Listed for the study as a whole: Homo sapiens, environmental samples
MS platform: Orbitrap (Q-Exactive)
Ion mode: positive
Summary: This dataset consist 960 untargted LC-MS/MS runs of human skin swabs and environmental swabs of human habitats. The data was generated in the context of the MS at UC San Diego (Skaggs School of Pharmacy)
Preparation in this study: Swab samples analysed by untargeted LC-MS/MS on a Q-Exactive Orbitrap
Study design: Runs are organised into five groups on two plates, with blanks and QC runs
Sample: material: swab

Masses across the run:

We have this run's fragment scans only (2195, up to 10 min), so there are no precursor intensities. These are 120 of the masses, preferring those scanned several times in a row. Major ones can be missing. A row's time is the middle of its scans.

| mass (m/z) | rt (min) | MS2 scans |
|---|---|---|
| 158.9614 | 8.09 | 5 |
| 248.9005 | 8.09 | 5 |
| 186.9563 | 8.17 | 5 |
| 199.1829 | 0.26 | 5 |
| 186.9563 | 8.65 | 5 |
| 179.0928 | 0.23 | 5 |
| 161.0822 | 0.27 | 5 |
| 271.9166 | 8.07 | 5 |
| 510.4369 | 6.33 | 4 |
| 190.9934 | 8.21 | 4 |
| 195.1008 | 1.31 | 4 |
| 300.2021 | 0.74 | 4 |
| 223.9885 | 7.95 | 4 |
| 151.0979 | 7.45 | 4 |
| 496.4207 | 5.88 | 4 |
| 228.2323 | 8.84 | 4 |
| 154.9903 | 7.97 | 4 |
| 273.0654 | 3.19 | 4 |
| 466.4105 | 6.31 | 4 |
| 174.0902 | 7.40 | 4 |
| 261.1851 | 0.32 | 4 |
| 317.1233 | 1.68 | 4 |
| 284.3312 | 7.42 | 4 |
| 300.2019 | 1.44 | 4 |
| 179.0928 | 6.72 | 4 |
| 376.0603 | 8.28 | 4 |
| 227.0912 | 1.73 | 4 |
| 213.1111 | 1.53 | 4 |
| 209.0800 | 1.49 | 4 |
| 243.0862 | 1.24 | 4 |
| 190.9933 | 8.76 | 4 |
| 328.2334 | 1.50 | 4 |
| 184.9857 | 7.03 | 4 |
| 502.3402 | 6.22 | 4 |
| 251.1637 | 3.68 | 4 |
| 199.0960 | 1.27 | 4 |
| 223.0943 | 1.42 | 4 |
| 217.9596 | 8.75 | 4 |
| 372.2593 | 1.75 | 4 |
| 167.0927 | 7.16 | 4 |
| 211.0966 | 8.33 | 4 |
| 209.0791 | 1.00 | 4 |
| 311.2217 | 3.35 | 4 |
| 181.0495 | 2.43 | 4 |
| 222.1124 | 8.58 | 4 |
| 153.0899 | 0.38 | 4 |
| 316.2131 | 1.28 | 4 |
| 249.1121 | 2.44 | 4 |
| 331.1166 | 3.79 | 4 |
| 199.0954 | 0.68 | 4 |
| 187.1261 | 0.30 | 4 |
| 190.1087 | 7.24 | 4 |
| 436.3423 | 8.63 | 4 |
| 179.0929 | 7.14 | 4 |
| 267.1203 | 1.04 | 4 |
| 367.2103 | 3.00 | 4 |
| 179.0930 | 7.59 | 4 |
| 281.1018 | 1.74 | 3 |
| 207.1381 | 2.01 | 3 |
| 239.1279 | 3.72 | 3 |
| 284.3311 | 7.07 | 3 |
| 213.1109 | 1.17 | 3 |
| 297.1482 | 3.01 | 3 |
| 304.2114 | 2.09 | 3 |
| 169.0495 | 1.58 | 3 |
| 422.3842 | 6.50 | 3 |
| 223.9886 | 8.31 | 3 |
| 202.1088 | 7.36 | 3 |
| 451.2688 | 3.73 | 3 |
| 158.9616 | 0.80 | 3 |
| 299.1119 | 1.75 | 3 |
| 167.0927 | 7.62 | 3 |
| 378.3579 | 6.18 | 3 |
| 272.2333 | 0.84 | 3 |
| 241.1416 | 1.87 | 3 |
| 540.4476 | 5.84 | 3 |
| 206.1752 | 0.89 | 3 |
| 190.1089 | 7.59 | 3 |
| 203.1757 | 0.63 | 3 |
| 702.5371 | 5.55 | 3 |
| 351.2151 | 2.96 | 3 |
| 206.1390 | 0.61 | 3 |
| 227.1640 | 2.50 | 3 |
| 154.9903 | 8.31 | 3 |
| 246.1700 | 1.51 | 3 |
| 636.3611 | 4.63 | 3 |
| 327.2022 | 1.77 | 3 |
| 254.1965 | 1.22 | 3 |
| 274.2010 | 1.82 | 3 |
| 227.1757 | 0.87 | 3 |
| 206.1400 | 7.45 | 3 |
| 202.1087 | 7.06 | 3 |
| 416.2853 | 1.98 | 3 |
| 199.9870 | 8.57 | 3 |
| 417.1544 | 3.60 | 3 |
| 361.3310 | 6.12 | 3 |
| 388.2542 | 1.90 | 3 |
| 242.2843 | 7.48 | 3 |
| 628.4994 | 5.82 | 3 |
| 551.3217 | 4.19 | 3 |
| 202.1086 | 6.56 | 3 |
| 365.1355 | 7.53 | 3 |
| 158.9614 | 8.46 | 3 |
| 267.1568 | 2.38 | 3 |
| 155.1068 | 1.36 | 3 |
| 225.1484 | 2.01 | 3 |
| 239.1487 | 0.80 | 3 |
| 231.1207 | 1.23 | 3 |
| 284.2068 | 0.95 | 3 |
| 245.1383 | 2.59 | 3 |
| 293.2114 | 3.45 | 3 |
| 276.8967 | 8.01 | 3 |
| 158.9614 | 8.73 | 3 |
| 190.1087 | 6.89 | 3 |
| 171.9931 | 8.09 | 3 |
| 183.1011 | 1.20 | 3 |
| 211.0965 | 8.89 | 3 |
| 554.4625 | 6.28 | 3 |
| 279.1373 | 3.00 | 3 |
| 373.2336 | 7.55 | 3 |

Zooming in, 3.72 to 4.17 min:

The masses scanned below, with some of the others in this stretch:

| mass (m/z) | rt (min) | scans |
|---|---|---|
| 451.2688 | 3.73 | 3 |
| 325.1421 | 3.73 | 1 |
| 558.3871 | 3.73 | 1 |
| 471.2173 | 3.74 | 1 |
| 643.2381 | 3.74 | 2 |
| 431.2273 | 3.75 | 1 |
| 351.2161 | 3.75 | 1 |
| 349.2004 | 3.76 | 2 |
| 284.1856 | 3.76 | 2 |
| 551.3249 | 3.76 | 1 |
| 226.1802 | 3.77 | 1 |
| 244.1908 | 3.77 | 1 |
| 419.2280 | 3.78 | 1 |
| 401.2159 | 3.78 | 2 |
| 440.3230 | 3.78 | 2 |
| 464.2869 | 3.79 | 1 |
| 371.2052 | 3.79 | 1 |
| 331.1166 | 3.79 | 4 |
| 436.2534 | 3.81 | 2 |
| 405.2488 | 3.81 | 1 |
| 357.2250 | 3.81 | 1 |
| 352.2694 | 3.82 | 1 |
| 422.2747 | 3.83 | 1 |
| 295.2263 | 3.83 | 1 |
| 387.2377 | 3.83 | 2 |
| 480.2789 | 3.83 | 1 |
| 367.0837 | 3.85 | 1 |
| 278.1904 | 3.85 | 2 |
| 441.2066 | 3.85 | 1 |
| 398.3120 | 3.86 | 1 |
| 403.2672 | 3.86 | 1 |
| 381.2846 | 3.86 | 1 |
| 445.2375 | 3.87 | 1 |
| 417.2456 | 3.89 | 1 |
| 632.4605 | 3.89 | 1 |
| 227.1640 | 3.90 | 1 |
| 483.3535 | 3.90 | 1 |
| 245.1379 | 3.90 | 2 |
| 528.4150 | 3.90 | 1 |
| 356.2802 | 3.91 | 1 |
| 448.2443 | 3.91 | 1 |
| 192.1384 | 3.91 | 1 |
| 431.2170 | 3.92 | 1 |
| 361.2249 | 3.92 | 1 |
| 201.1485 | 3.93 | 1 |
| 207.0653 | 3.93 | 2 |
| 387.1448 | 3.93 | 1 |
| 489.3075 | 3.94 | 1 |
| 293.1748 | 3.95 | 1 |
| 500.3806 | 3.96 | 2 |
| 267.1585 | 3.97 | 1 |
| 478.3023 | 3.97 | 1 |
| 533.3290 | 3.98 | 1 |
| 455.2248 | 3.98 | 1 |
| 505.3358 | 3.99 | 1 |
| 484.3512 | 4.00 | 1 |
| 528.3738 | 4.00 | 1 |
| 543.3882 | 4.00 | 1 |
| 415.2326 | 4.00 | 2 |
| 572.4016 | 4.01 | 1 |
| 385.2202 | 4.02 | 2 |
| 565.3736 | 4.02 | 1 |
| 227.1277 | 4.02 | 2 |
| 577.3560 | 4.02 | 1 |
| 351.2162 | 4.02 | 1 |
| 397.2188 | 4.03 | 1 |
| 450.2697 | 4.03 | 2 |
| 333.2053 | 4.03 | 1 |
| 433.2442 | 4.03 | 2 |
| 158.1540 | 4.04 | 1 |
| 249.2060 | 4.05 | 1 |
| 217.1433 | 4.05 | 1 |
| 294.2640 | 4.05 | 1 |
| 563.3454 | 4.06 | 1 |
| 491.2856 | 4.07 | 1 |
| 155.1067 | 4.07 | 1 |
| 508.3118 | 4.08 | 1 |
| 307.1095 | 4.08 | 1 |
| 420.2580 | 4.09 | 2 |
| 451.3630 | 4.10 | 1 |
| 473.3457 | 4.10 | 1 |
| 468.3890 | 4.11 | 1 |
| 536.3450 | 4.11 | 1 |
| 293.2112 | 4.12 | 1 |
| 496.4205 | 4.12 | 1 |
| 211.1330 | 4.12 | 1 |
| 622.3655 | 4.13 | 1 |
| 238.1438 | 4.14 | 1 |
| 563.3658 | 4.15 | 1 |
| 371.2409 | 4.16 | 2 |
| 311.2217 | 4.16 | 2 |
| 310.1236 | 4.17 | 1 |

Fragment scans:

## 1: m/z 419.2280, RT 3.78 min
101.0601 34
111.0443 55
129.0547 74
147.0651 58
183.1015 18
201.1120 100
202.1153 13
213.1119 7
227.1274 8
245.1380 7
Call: Tentatively (AA-BD)2 linear, O=C(O)CCCCC(=O)OCCCCOC(=O)CCCCC(=O)OCCCCO or a related isomer (C20H34O9, [M+H]+).
Chance of each structure for C20H34O9 [M+H]+:
  (AA-BD)2 linear, O=C(O)CCCCC(=O)OCCCCOC(=O)CCCCC(=O)OCCCCO, p=30%
  not listed, p=70%

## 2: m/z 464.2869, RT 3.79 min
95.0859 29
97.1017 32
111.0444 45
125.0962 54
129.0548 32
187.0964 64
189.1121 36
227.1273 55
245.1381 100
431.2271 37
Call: Best ion formula, uncertain: C22H42NO9+. This scan alone may not settle the call.

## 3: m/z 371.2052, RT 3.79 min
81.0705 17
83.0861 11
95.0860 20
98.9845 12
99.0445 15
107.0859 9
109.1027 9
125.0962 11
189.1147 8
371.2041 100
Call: Low-mass fragments fit 125.0962 C8H13O+, 99.0445 C5H7O2+, 95.0860 C7H11+, 83.0861 C6H11+, 81.0705 C6H9+. Ranked ion formulas (unconfirmed): C19H31O7+ 0.17. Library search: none.

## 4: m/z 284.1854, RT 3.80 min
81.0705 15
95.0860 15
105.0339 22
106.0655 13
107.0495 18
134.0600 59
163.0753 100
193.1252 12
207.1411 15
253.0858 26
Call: Fragments: 107.0495 C7H7O+, 105.0339 C7H5O+, 95.0860 C7H11+. Best ion formula, uncertain: C15H26NO4+.

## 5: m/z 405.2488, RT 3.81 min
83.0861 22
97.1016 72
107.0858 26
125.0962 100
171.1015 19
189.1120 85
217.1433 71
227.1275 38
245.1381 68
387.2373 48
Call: Precursor loses H2O to 387.2373. Assigned product ions: 189.1120 C9H17O4+, 125.0962 C8H13O+. Best ion formula, uncertain: C20H37O8+.

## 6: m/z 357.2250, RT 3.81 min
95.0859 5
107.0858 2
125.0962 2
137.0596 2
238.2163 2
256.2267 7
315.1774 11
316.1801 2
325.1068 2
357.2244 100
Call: Precursor loses C3H6 to 315.1774. Low-mass fragments fit 125.0962 C8H13O+, 107.0858 C8H11+, 95.0859 C7H11+. No formula scored well. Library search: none.

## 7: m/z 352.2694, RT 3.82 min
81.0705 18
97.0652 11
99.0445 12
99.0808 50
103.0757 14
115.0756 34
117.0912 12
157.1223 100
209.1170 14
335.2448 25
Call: Likely formula C17H34O6 ([M+NH4]+, ion C17H38NO6+).

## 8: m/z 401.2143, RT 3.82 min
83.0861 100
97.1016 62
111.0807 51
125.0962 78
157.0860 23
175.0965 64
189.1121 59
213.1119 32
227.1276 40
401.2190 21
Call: Comes out with scan 1, and together they fit one molecule, C20H34O9, as [M+H]+ there and [M+H-H2O]+ here. That would make the ion C20H33O8+.

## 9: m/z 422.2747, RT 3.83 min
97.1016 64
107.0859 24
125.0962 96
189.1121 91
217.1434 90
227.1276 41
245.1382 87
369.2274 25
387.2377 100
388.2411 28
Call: Precursor loses H2O + NH3 to 387.2377. Best ion formula, uncertain: C20H40NO8+.

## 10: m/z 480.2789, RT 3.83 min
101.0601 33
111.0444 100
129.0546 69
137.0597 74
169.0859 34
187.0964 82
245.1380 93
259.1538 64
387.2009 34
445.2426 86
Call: Likely formula C22H38O10 ([M+NH4]+, ion C22H42NO10+).

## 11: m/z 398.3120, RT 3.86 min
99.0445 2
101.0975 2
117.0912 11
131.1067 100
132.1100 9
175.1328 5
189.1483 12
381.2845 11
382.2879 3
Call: Precursor loses NH3 to 381.2845. Low-mass fragments fit 131.1067 C7H15O2+, 117.0912 C6H13O2+. No formula scored well. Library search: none.

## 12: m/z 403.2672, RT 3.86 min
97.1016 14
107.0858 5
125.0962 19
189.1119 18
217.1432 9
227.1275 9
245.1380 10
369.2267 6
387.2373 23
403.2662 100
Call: Low-mass fragments fit 125.0962 C8H13O+, 107.0858 C8H11+, 97.1016 C7H13+. Ranked ion formulas (unconfirmed): C21H39O7+ 0.38. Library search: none.

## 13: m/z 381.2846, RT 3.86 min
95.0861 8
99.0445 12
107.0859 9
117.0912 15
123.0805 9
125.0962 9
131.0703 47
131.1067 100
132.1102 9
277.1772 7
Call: Low-mass fragments fit 131.1067 C7H15O2+, 131.0703 C6H11O3+, 125.0962 C8H13O+, 117.0912 C6H13O2+, 99.0445 C5H7O2+. Ranked ion formulas (unconfirmed): C19H41O7+ 0.66. Top candidate: [M+H]+ of C19H40O7. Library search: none.

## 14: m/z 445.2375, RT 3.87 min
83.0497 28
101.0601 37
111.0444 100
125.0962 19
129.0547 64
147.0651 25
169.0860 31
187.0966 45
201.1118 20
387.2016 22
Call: Ranked ion formulas (unconfirmed): C29H33O4+ 0.67. If C29H33O4+: assigned product ions: 187.0966 C9H15O4+, 169.0860 C9H13O3+, 129.0547 C6H9O3+, 111.0444 C6H7O2+, 101.0601 C5H9O2+, 83.0497 C5H7O+. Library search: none.

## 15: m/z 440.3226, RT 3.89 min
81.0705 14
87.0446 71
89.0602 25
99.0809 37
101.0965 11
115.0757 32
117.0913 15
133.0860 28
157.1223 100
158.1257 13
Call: Likely formula C21H42O8 ([M+NH4]+, ion C21H46NO8+). Class: Organooxygen compounds.
Chance of each structure for C21H42O8 [M+NH4]+:
  C=CCOCC(C)OCC(C)OCC(C)OCC(C)OCCOCCOCCO (in silico), p=20%
  not listed, p=80%

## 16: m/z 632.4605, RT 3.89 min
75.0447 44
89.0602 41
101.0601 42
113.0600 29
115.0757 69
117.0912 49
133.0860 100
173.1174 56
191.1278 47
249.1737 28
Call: Assigned product ions: 191.1278 C9H19O4+, 173.1174 C9H17O3+, 133.0860 C6H13O3+, 117.0912 C6H13O2+, 115.0757 C6H11O2+, 75.0447 C3H7O2+. Composition C30H66NO12+; not identified further.

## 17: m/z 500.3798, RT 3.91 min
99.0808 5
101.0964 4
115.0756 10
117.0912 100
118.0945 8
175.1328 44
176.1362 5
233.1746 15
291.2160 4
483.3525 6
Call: [M+NH4]+ of C24H50O9, probably PPG (8), CC(O)COC(C)COC(C)COC(C)COC(C)COC(C)COC(C)COC(C)CO. Class: Organooxygen compounds.
Chance of each structure for C24H50O9 [M+NH4]+:
  PPG (8), CC(O)COC(C)COC(C)COC(C)COC(C)COC(C)COC(C)COC(C)CO, p=77%
  OCCCOCCCOCCCOCCCOCCCOCCCOCCCOCCCO, p=5%
  CC(O)COC(C)COC(C)COC(C)COCC(C)OCC(C)OCC(C)OCC(C)O, p=4%
  not listed, p=14%

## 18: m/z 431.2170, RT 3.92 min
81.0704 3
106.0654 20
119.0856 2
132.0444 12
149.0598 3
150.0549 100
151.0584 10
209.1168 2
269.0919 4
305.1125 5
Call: Likely formula C23H30N2O6 ([M+H]+, ion C23H31N2O6+). Class: Benzene and substituted derivatives.
Chance of each structure for C23H30N2O6 [M+H]+:
  O=C(Nc1ccc(Cc2ccc(NC(=O)OCCCCO)cc2)cc1)OCCCCO, p=11%
  CC(C)(CO)OC(=O)Nc1ccc(Cc2ccc(NC(=O)OC(C)(C)CO)cc2)cc1 (in silico), p=3%
  not listed, p=86%

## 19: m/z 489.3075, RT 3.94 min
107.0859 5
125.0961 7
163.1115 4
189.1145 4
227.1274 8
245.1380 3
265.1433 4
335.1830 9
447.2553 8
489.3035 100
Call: Low-mass fragments fit 125.0961 C8H13O+, 107.0859 C8H11+. No formula scored well. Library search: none.

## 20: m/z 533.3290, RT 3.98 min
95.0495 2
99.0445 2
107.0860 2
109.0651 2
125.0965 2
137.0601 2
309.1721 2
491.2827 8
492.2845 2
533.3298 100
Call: Precursor loses C3H6 to 491.2827. Low-mass fragments fit 125.0965 C8H13O+, 109.0651 C7H9O+, 107.0860 C8H11+, 99.0445 C5H7O2+, 95.0495 C6H7O+. No formula scored well. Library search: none.

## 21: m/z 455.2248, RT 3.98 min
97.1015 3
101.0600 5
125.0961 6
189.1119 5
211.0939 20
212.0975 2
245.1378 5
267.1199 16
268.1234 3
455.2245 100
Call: Best ion formula, uncertain: C21H36NaO9+.

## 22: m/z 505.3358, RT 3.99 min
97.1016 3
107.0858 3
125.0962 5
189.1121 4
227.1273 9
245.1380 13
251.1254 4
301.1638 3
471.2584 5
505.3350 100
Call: Appears at about the same time as scan 17, and the two masses fit one molecule, C24H50O9, as [M+NH4]+ there and [M+Na]+ here. So this ion is probably C24H50NaO9+.

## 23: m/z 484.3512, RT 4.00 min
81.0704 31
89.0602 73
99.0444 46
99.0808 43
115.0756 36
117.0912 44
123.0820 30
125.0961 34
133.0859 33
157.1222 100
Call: Low-mass fragments fit 117.0912 C6H13O2+, 115.0756 C6H11O2+, 99.0808 C6H11O+, 99.0444 C5H7O2+, 89.0602 C4H9O2+. No formula scored well. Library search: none.

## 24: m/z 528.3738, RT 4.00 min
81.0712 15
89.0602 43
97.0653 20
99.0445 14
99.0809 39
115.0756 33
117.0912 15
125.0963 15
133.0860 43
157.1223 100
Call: Low-mass fragments fit 157.1223 C9H17O2+, 133.0860 C6H13O3+, 115.0756 C6H11O2+, 99.0809 C6H11O+, 89.0602 C4H9O2+. Ranked ion formulas (unconfirmed): C25H54NO10+ 0.52. Top candidate: [M+NH4]+ of C25H50O10. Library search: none.

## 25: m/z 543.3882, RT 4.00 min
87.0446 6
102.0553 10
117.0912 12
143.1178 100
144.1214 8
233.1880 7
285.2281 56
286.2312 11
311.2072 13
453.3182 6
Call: Low-mass fragments fit 117.0912 C6H13O2+, 102.0553 C4H8NO2+, 87.0446 C4H7O2+. No formula scored well. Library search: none.

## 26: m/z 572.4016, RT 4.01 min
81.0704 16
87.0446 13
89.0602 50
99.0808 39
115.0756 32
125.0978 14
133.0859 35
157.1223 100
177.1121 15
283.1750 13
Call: Best ion formula, uncertain: C27H58NO11+. This spectrum alone may not be enough to confirm it.
Chance of each structure for C27H54O11 [M+NH4]+:
  CCCCCCCCC(=O)OCCOCCOCCOCCOCCOCCOCCOCCOCCO, p=32%
  not listed, p=68%

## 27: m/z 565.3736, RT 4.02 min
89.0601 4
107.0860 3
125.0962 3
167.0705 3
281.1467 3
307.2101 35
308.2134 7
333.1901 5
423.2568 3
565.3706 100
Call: Best ion formula, uncertain: C32H53O8+. Another ion of the same compound would help confirm this.

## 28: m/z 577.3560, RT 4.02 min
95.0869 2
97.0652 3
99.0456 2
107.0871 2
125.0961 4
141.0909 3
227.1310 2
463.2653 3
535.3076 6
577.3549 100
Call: Precursor loses C3H6 to 535.3076. Best ion formula, uncertain: C40H46N2Na+. Another ion of the same compound would help confirm this.

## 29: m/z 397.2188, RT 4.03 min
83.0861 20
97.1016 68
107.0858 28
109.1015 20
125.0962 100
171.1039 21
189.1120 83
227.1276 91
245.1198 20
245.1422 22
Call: Low-mass fragments fit 125.0962 C8H13O+, 109.1015 C8H13+, 107.0858 C8H11+, 97.1016 C7H13+, 83.0861 C6H11+. No formula scored well. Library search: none.

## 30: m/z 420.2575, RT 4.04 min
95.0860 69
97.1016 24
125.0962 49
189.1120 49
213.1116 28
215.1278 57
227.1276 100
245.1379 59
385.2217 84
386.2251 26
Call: Precursor loses H2O + NH3 to 385.2217. Assigned ions: 385.2217 C20H33O7+, 227.1276 C12H19O4+, 95.0860 C7H11+. Best ion formula, uncertain: C20H38NO8+.

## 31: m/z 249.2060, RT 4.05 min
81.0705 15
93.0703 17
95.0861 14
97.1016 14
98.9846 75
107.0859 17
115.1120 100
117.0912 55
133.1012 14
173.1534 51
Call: Peaks explained: 117.0912 C6H13O2+, 115.1120 C7H15O+. Likely formula C13H28O4 ([M+H]+, ion C13H29O4+). Class: Organooxygen compounds.

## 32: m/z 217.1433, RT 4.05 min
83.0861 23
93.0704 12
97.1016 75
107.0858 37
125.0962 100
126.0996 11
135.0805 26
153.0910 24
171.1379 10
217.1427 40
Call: Precursor loses CH2O2 to 171.1379. A weak lead: MG 8:0;O, C11H22O5, [M+H-H2O]+.

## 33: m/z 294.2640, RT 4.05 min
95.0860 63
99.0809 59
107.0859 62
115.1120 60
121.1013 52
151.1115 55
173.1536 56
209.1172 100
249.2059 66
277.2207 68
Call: Precursor loses C2H7N to 249.2059. Best ion formula, uncertain: C15H36NO4+. This spectrum alone may not be enough to confirm it.
Chance of each structure for C15H32O4 [M+NH4]+:
  2-[2-(2-nonoxyethoxy)ethoxy]ethanol, CCCCCCCCCOCCOCCOCCO, p=24%
  2-[2-[2-(7-methyloctoxy)ethoxy]ethoxy]ethanol, CC(C)CCCCCCOCCOCCOCCO, p=3%
  2-[2-[2-(6-methyloctoxy)ethoxy]ethoxy]ethanol, CCC(C)CCCCCOCCOCCOCCO, p=3%
  not listed, p=70%

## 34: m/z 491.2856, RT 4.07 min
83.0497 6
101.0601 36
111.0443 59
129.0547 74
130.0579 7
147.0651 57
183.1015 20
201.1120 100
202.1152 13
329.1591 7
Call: [M+H]+ of C24H42O10, probably O=C(CCCCC(=O)OCCCCOC(=O)CCCCC(=O)OCCCCO)OCCCCO.
Chance of each structure for C24H42O10 [M+H]+:
  O=C(CCCCC(=O)OCCCCOC(=O)CCCCC(=O)OCCCCO)OCCCCO, p=72%
  not listed, p=28%

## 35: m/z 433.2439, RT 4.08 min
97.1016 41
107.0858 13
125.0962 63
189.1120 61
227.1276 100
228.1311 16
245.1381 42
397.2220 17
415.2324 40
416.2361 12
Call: Reads as magnesium adduct ion (MgC18H39N3O5S+).

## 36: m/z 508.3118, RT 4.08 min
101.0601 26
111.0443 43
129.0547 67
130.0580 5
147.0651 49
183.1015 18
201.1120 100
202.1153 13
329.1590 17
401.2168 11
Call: Elutes with scan 34, and together they fit one molecule, C24H42O10, as [M+H]+ there and [M+NH4]+ here. [M+NH4]+ of C24H42O10, probably O=C(CCCCC(=O)OCCCCOC(=O)CCCCC(=O)OCCCCO)OCCCCO. Class: Carboxylic acids and derivatives.
Chance of each structure for C24H42O10 [M+NH4]+:
  O=C(CCCCC(=O)OCCCCOC(=O)CCCCC(=O)OCCCCO)OCCCCO, p=78%
  not listed, p=22%

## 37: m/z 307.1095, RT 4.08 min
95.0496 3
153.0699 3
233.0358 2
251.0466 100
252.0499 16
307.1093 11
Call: Likely formula C16H19O4P ([M+H]+, ion C16H20O4P+).
Chance of each structure for C16H19O4P [M+H]+:
  butyl diphenyl phosphate, CCCCOP(=O)(Oc1ccccc1)Oc1ccccc1, p=37%
  butan-2-yl diphenyl phosphate, CCC(C)OP(=O)(Oc1ccccc1)Oc1ccccc1, p=6%
  not listed, p=57%

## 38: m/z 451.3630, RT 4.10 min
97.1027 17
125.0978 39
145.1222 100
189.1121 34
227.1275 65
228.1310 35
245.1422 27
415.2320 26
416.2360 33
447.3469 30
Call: No formula scored well. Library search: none.

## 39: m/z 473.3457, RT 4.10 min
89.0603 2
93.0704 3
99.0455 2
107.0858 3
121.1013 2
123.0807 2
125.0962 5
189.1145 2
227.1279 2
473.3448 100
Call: Low-mass fragments fit 125.0962 C8H13O+, 123.0807 C8H11O+, 121.1013 C9H13+, 107.0858 C8H11+, 93.0704 C7H9+. Ranked ion formulas (unconfirmed): C26H49O7+ 0.14; C24H50NaO7+ 0.10. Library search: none.

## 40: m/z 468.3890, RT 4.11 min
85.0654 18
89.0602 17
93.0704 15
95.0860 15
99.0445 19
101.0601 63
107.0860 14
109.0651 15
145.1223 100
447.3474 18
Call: Low-mass fragments fit 145.1223 C8H17O2+, 101.0601 C5H9O2+, 99.0445 C5H7O2+, 89.0602 C4H9O2+, 85.0654 C5H9O+. No formula scored well. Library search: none.

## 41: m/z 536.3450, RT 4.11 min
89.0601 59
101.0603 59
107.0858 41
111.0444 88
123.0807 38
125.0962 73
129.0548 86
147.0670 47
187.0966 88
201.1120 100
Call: Assigned product ions: 201.1120 C10H17O4+, 187.0966 C9H15O4+, 111.0444 C6H7O2+. Best ion formula, uncertain: C26H50NO10+.

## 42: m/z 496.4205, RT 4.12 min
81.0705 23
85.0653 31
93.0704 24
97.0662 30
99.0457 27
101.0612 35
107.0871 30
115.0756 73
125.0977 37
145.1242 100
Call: Low-mass fragments fit 115.0756 C6H11O2+, 93.0704 C7H9+, 85.0653 C5H9O+, 81.0705 C6H9+. No formula scored well. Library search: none.

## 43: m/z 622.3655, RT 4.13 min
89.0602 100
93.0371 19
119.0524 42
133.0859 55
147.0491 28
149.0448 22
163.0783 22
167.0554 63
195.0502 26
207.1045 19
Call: Low-mass fragments fit 133.0859 C6H13O3+, 89.0602 C4H9O2+. No formula scored well. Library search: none.

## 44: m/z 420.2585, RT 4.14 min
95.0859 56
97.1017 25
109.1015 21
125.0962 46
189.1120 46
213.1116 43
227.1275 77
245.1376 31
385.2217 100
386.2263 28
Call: Precursor loses H2O + NH3 to 385.2217. Peaks explained: 385.2217 C20H33O7+, 227.1275 C12H19O4+, 213.1116 C11H17O4+, 189.1120 C9H17O4+, 125.0962 C8H13O+, 95.0859 C7H11+. Best ion formula, uncertain: C20H38NO8+.

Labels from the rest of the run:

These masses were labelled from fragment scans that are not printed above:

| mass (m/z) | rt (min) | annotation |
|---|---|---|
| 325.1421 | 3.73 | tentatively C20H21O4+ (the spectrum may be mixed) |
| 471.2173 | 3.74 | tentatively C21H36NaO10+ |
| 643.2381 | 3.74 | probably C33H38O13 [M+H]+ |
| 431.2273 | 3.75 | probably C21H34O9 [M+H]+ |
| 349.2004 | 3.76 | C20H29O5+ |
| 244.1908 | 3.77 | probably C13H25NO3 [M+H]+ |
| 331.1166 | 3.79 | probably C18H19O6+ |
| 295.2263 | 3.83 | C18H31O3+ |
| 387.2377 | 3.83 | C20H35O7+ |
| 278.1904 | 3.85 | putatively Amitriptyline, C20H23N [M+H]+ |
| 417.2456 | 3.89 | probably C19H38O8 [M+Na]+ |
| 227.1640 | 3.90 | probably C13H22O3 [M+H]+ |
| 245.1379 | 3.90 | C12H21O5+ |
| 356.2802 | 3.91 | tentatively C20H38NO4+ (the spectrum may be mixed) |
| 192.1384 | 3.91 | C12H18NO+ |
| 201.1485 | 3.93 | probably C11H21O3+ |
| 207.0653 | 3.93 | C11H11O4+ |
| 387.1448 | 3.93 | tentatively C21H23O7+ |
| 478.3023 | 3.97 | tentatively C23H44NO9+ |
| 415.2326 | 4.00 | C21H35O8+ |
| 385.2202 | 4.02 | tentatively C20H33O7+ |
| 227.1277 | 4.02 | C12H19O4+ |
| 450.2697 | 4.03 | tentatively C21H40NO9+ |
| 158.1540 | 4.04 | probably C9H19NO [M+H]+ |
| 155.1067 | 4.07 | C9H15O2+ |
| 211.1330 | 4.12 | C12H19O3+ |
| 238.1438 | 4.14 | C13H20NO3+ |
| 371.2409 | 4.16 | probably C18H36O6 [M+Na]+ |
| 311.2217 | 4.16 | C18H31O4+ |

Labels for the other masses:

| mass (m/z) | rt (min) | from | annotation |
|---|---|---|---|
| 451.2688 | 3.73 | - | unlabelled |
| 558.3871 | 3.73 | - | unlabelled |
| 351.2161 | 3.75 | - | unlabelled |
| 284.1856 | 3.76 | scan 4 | tentatively C15H26NO4+ |
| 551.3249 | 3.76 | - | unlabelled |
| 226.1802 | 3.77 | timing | probably [M+H-H2O]+ of the molecule that gives 244.1908 (C13H25NO3) |
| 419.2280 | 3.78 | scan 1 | tentatively (AA-BD)2 linear or an isomer, C20H34O9 [M+H]+, usually a lab contaminant |
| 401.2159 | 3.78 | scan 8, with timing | probably [M+H-H2O]+ of the molecule that gives 419.2280 (tentatively (AA-BD)2 linear or an isomer), usually a lab contaminant |
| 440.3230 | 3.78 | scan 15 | probably C21H42O8 [M+NH4]+ |
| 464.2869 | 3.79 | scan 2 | tentatively C22H42NO9+ |
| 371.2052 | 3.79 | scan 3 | unlabelled |
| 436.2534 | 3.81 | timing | probably [M+NH4]+ of the molecule that gives 419.2280 (tentatively (AA-BD)2 linear or an isomer), usually a lab contaminant |
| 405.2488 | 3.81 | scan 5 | tentatively C20H37O8+ |
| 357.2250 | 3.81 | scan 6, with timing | probably [M+Na]+ of the molecule that gives 352.2694 (C17H34O6) |
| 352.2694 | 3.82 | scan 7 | probably C17H34O6 [M+NH4]+ |
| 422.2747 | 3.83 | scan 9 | tentatively C20H40NO8+ |
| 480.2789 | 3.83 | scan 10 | probably C22H38O10 [M+NH4]+ |
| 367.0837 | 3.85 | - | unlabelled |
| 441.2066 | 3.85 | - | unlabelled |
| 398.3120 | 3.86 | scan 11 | unlabelled |
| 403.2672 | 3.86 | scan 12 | unlabelled |
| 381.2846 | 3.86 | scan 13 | unlabelled |
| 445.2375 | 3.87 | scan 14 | unlabelled |
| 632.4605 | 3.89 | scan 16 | C30H66NO12+ |
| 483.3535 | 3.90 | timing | probably [M+H]+ of the molecule that gives 500.3806 (likely PPG (8)), usually a lab contaminant |
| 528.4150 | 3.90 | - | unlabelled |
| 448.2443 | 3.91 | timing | probably [M+NH4]+ of the molecule that gives 431.2170 (C23H30N2O6) |
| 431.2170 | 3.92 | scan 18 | probably C23H30N2O6 [M+H]+ |
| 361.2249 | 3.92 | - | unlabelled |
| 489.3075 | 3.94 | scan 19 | unlabelled |
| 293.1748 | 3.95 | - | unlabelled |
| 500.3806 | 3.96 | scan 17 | likely PPG (8), C24H50O9 [M+NH4]+, usually a lab contaminant |
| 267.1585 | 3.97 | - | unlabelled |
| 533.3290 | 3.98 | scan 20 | unlabelled |
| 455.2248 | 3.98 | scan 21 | tentatively C21H36NaO9+ |
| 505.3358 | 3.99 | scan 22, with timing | probably [M+Na]+ of the molecule that gives 500.3806 (likely PPG (8)), usually a lab contaminant |
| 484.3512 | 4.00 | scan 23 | unlabelled |
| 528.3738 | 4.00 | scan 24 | unlabelled |
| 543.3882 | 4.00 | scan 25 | unlabelled |
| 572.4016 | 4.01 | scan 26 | tentatively C27H58NO11+ |
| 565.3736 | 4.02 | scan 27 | tentatively C32H53O8+ |
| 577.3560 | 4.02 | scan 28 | tentatively C40H46N2Na+ |
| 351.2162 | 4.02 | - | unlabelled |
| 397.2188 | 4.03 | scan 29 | unlabelled |
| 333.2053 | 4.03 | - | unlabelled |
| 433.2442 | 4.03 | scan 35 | probably a magnesium adduct ion |
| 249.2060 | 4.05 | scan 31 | probably C13H28O4 [M+H]+ |
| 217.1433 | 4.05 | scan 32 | tentatively MG 8:0;O, C11H22O5 [M+H-H2O]+ |
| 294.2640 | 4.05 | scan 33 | tentatively C15H36NO4+ |
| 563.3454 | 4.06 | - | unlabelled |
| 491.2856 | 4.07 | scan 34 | likely O=C(CCCCC(=O)OCCCCOC(=O)CCCCC(=O)OCCCCO)OCCCCO, C24H42O10 [M+H]+, usually a lab contaminant |
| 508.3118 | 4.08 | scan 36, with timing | probably [M+NH4]+ of the molecule that gives 491.2856 (C24H42O10), usually a lab contaminant |
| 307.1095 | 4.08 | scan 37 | probably C16H19O4P [M+H]+ |
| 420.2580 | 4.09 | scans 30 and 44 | tentatively C20H38NO8+ |
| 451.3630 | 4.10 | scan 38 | unlabelled |
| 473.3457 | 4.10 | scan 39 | unlabelled |
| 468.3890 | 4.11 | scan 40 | unlabelled |
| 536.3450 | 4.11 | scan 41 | tentatively C26H50NO10+ |
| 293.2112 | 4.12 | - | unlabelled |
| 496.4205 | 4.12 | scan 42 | unlabelled |
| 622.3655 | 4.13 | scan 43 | unlabelled |
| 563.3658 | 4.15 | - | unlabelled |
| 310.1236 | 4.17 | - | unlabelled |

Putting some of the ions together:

- At 3.77 min, 2 masses probably come from one molecule, C13H25NO3: 244.1908 [M+H]+ and 226.1802 [M+H-H2O]+.
- At 3.78 min, 3 masses probably come from one molecule, tentatively (AA-BD)2 linear or an isomer (C20H34O9), usually a lab contaminant: 419.2280 [M+H]+, 436.2534 [M+NH4]+ and 401.2159 [M+H-H2O]+.
- At 3.82 min, 2 masses probably come from one molecule, C17H34O6: 352.2694 [M+NH4]+ and 357.2250 [M+Na]+.
- At 3.92 min, 2 masses probably come from one molecule, C23H30N2O6: 431.2170 [M+H]+ and 448.2443 [M+NH4]+.
- At 3.96 min, 3 masses probably come from one molecule, likely PPG (8) (C24H50O9), usually a lab contaminant: 500.3806 [M+NH4]+, 483.3535 [M+H]+ and 505.3358 [M+Na]+.
- At 4.07 min, 2 masses probably come from one molecule, likely O=C(CCCCC(=O)OCCCCOC(=O)CCCCC(=O)OCCCCO)OCCCCO (C24H42O10), usually a lab contaminant: 491.2856 [M+H]+ and 508.3118 [M+NH4]+.